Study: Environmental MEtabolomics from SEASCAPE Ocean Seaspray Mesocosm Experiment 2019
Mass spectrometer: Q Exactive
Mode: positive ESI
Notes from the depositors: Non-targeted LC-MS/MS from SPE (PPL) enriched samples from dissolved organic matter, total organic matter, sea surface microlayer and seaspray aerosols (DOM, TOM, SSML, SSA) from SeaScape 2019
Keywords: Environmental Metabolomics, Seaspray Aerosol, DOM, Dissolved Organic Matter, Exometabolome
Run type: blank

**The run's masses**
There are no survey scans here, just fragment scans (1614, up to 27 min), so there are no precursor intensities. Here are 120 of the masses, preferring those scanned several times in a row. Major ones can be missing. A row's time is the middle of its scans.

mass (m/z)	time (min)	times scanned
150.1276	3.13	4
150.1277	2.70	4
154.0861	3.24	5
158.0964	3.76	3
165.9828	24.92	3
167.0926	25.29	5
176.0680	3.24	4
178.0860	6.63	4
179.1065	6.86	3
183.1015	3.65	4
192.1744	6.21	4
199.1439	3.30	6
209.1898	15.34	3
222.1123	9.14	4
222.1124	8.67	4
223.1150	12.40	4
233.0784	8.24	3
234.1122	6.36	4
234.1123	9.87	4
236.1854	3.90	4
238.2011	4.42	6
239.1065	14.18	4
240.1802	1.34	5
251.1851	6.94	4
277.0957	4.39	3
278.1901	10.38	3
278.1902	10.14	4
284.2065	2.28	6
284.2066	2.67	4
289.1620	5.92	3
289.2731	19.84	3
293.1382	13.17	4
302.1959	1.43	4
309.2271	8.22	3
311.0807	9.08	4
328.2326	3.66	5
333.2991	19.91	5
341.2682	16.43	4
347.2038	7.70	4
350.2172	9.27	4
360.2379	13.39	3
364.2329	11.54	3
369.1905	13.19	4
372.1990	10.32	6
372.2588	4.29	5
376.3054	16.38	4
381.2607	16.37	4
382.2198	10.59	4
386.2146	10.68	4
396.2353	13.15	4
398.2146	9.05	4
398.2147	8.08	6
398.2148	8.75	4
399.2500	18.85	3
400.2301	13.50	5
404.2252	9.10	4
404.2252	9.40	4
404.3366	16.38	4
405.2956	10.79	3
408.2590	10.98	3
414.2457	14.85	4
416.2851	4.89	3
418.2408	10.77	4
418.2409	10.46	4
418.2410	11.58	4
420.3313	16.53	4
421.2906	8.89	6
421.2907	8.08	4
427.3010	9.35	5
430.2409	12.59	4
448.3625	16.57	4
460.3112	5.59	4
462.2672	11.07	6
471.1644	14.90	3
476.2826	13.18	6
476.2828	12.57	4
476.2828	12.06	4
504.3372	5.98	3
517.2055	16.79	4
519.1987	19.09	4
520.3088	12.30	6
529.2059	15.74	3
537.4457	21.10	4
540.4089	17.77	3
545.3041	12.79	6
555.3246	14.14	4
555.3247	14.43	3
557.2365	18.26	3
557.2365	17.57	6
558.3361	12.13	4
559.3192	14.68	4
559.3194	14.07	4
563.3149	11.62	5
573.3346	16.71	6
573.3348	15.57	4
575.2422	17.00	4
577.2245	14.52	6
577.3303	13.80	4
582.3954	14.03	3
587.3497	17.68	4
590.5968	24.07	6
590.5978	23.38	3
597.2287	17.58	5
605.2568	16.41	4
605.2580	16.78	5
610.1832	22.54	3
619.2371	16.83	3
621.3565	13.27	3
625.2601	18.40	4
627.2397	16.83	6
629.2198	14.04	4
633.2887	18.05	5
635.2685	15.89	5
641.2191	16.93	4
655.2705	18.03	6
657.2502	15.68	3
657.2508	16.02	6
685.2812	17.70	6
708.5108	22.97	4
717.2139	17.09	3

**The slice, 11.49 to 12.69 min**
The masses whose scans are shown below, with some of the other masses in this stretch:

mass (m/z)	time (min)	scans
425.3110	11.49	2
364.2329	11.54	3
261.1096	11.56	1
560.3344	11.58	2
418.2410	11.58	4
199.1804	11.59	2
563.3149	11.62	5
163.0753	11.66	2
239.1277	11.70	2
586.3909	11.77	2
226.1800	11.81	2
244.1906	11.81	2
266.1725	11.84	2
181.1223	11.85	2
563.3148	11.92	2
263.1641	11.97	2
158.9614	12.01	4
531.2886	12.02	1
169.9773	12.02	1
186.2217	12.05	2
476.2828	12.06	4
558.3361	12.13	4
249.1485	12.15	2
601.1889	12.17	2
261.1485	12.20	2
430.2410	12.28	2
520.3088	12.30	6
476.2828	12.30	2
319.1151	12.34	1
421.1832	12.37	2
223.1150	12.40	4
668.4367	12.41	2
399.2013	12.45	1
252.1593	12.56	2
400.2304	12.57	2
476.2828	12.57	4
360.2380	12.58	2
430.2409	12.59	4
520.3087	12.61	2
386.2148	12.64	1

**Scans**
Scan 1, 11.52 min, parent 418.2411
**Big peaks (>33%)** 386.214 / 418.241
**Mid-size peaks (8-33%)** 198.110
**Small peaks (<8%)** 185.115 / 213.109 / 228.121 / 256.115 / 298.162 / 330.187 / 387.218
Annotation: Mass differences fit CH4O to 386.214. Ranked ion formulas (unconfirmed): C18H37NNaO8+, score 0.13.

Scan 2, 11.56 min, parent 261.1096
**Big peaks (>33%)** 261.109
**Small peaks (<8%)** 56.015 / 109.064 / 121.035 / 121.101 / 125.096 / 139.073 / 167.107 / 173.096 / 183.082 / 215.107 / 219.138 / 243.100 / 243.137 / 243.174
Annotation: Mass differences fit H2O to 243.100. Best ion formula, uncertain: C13H18NaO4+.

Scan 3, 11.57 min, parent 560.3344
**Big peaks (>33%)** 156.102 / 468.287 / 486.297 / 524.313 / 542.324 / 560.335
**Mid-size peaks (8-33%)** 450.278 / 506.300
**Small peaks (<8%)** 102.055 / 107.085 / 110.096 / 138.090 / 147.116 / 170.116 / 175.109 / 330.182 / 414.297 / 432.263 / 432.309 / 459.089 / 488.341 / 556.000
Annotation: Mass differences fit H2O to 542.324, 2 H2O to 524.313. Small ions: 156.102 C8H14NO2+, 147.116 C11H15+, 102.055 C4H8NO2+. Ranked ion formulas (unconfirmed): C33H47NNaO5+, score 0.14.

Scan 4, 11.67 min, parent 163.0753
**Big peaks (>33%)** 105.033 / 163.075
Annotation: Likely formula C10H10O2 ([M+H]+, ion C10H11O2+). A better scan would help confirm this.
Candidates for C10H10O2 [M+H]+, with the chance of each: 0.31 Allyl benzoate, C=CCOC(=O)c1ccccc1 | 0.08 Benzoylacetone, CC(=O)CC(=O)c1ccccc1 | 0.61 other

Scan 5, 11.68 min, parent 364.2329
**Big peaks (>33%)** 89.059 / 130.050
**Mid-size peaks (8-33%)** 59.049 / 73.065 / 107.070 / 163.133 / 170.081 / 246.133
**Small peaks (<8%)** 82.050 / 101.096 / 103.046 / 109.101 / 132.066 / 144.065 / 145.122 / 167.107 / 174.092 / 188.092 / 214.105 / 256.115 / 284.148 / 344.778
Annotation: Small ions: 163.133 C8H19O3+, 130.050 C5H8NO3+, 107.070 C4H11O3+, 89.059 C4H9O2+, 59.049 C3H7O+. Possible markers: 89.059 (polyethylene glycol unit).

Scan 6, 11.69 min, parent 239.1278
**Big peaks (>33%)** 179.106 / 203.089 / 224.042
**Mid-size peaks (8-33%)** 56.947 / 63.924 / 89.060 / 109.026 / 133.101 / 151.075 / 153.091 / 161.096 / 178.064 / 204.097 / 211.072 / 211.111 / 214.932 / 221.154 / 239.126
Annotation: Mass differences fit C2H4O2 to 179.106. Best ion formula, uncertain: C13H19O4+. A better scan would help confirm this.

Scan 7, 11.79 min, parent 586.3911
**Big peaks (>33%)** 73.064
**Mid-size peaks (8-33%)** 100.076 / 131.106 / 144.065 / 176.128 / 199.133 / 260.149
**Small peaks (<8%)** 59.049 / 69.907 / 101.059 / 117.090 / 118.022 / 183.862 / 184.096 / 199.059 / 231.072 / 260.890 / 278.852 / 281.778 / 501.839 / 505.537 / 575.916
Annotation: Small ions: 144.065 C6H10NO3+, 131.106 C7H15O2+, 100.076 C5H10NO+, 73.064 C4H9O+, 59.049 C3H7O+. Ranked ion formulas (unconfirmed): C29H57NNaO9+, score 0.14.

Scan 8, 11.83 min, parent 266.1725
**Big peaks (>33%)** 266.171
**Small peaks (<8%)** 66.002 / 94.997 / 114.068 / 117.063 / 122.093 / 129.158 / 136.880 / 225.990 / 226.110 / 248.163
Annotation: Composition C13H25NNaO3+; not identified further. This ion alone may not settle the call.

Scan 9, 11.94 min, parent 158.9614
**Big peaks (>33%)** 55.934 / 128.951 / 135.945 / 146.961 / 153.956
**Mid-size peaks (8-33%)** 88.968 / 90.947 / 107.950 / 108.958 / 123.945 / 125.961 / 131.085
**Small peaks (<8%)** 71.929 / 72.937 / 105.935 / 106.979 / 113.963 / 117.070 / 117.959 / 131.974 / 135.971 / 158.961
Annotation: Reads as salt cluster ion.

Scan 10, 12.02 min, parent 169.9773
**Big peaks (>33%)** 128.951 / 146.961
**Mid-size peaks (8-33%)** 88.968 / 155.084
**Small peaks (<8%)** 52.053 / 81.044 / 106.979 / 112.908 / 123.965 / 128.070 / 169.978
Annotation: Reads as inorganic or metal-containing ion.

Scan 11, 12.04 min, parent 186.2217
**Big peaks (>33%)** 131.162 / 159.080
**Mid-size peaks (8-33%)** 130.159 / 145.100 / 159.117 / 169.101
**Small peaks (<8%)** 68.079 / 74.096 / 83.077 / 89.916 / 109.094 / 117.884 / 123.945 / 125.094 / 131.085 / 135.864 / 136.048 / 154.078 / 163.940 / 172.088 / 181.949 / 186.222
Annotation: Mass differences fit C4H8 to 130.159. Composition C12H28N+; not identified further. Some main peaks are unassigned, so the spectrum may be mixed.

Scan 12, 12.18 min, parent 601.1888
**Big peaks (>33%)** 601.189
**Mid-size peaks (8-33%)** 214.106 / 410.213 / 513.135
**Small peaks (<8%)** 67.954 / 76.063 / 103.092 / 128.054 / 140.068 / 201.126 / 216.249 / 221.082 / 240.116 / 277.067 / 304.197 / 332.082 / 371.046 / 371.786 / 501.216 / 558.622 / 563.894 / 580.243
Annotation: Composition C28H34NaO13+; not identified further. A better scan would help confirm this.

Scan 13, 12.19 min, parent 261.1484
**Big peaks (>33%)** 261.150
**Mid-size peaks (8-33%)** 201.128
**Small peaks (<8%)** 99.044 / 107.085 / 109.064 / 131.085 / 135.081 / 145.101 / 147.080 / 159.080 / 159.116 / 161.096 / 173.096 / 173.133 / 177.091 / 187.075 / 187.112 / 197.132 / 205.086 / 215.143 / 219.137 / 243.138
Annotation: Composition C16H21O3+; not identified further.

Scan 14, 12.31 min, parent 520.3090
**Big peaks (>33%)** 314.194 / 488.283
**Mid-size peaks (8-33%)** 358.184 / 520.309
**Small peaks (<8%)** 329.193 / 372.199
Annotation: Mass differences fit CH4O to 488.283. Ranked ion formulas (unconfirmed): C29H46NO5S+, score 0.72. The first would be C29H45NO5S as [M+H]+. Assuming C29H46NO5S+: fragment formulas: 488.283 C28H42NO4S+, 314.194 C20H28NS+.

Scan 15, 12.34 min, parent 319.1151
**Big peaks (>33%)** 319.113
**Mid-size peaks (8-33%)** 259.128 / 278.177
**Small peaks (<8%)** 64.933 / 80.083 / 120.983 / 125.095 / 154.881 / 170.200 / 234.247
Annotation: Best ion formula, uncertain: C15H20NaO6+. A better scan would help confirm this.

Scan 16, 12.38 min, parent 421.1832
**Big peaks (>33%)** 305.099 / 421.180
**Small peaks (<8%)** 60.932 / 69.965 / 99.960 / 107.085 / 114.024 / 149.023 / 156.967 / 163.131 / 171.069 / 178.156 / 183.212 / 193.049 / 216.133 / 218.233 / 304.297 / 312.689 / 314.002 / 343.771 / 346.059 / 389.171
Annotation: Fragments: 305.099 C14H18NaO6+, 193.049 C10H9O4+, 149.023 C8H5O3+, 107.085 C8H11+. Best ion formula, uncertain: C20H30NaO8+. Likely class: Benzene and substituted derivatives.

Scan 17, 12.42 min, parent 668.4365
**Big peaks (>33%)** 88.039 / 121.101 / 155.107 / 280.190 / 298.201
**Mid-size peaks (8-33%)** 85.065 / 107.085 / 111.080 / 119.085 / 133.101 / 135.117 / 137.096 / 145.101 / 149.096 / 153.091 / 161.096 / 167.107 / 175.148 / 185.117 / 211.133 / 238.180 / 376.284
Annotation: Assigned ions: 298.201 C16H28NO4+, 88.039 C3H6NO2+. Best ion formula, uncertain: C36H62NO10+.

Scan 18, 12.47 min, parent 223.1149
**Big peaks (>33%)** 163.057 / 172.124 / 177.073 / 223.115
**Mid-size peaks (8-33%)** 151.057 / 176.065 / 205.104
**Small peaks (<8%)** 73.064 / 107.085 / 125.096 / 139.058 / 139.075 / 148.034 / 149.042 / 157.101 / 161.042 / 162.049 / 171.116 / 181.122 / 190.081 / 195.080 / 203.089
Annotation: Peaks explained: 205.104 C13H17S+, 177.073 C11H13S+, 163.057 C10H11S+, 157.101 C12H13+, 151.057 C9H11S+. Composition C13H19OS+; not identified further. Likely class: Thiophenols.

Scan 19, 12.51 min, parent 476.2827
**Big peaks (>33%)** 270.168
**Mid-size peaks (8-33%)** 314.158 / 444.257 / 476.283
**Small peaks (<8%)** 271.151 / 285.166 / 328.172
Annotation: Mass differences fit CH4O to 444.257. Ranked ion formulas (unconfirmed): C21H43NNaO9+, score 0.20.

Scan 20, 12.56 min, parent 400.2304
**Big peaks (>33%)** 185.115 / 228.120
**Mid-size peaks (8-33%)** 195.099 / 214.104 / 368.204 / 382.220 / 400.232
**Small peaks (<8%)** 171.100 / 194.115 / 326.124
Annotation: Peaks explained: 368.204 C17H31NNaO6+, 228.120 C9H19NNaO4+, 185.115 C8H18NaO3+. Likely formula C18H35NO7 ([M+Na]+, ion C18H35NNaO7+).

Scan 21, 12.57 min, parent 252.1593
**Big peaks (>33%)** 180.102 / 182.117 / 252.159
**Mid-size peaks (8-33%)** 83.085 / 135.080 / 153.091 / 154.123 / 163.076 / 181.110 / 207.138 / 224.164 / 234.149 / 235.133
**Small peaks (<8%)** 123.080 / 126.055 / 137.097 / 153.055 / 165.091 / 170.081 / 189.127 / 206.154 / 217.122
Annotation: Assigned product ions: 234.149 C14H20NO2+, 182.117 C10H16NO2+, 180.102 C10H14NO2+. Composition C14H22NO3+; not identified further.

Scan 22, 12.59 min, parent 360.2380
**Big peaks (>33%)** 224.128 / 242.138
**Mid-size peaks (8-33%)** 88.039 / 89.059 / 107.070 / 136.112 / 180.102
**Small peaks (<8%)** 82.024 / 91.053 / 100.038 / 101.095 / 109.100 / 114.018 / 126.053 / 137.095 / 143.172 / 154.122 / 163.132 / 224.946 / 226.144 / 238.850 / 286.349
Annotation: Fragments: 242.138 C12H20NO4+, 180.102 C10H14NO2+, 136.112 C9H14N+, 89.059 C4H9O2+. Likely formula C18H33NO6 ([M+H]+, ion C18H34NO6+).
Candidates for C18H33NO6 [M+H]+, with the chance of each: 0.11 CCCCOCCOCCOC(=O)NCC1(CC(=O)O)CCCCC1 (in silico) | 0.89 other

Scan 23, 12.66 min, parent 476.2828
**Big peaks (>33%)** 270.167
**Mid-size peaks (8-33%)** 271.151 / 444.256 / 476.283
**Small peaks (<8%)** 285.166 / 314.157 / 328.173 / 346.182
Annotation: Mass differences fit CH4O to 444.256. Ranked ion formulas (unconfirmed): C21H43NNaO9+, score 0.19.

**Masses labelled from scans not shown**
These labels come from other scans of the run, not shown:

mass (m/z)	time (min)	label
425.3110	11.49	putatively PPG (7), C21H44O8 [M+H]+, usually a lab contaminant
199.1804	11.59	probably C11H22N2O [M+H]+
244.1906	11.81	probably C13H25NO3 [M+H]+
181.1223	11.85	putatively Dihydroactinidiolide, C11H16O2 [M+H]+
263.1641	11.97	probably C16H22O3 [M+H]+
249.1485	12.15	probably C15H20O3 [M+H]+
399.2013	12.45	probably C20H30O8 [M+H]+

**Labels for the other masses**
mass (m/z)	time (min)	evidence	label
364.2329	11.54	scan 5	unknown
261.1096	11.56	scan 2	tentatively C13H18NaO4+
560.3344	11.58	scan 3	unknown
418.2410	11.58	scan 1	unknown
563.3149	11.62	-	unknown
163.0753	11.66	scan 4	probably C10H10O2 [M+H]+
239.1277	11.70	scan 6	tentatively C13H19O4+
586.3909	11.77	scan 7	unknown
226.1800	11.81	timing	probably [M+H-H2O]+ of the molecule that gives 244.1906 (C13H25NO3)
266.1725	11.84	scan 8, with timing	probably [M+Na]+ of the molecule that gives 244.1906 (C13H25NO3)
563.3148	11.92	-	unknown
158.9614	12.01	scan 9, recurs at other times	probably a salt cluster ion (perhaps background, or a peak's tail)
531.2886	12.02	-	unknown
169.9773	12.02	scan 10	probably an inorganic or metal-containing ion
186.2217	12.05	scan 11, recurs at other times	probably C12H28N+ (the spectrum may be mixed) (perhaps background, or a peak's tail)
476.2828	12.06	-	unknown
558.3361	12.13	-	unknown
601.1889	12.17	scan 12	probably C28H34NaO13+
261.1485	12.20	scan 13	C16H21O3+
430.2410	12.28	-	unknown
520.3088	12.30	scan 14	unknown
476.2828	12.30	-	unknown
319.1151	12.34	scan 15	tentatively C15H20NaO6+
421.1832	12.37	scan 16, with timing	probably [M+Na]+ of the molecule that gives 399.2013 (C20H30O8)
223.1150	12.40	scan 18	C13H19OS+
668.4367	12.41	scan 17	tentatively C36H62NO10+
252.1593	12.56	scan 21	C14H22NO3+
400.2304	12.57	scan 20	probably C18H35NO7 [M+Na]+
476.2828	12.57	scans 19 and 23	unknown
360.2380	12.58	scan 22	probably C18H33NO6 [M+H]+
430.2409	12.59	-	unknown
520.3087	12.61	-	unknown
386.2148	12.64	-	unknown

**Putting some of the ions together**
- At 11.81 min, 3 masses probably come from one molecule, C13H25NO3: 244.1906 [M+H]+, 266.1725 [M+Na]+ and 226.1800 [M+H-H2O]+.
- At 12.45 min, 2 masses probably come from one molecule, C20H30O8: 399.2013 [M+H]+ and 421.1832 [M+Na]+.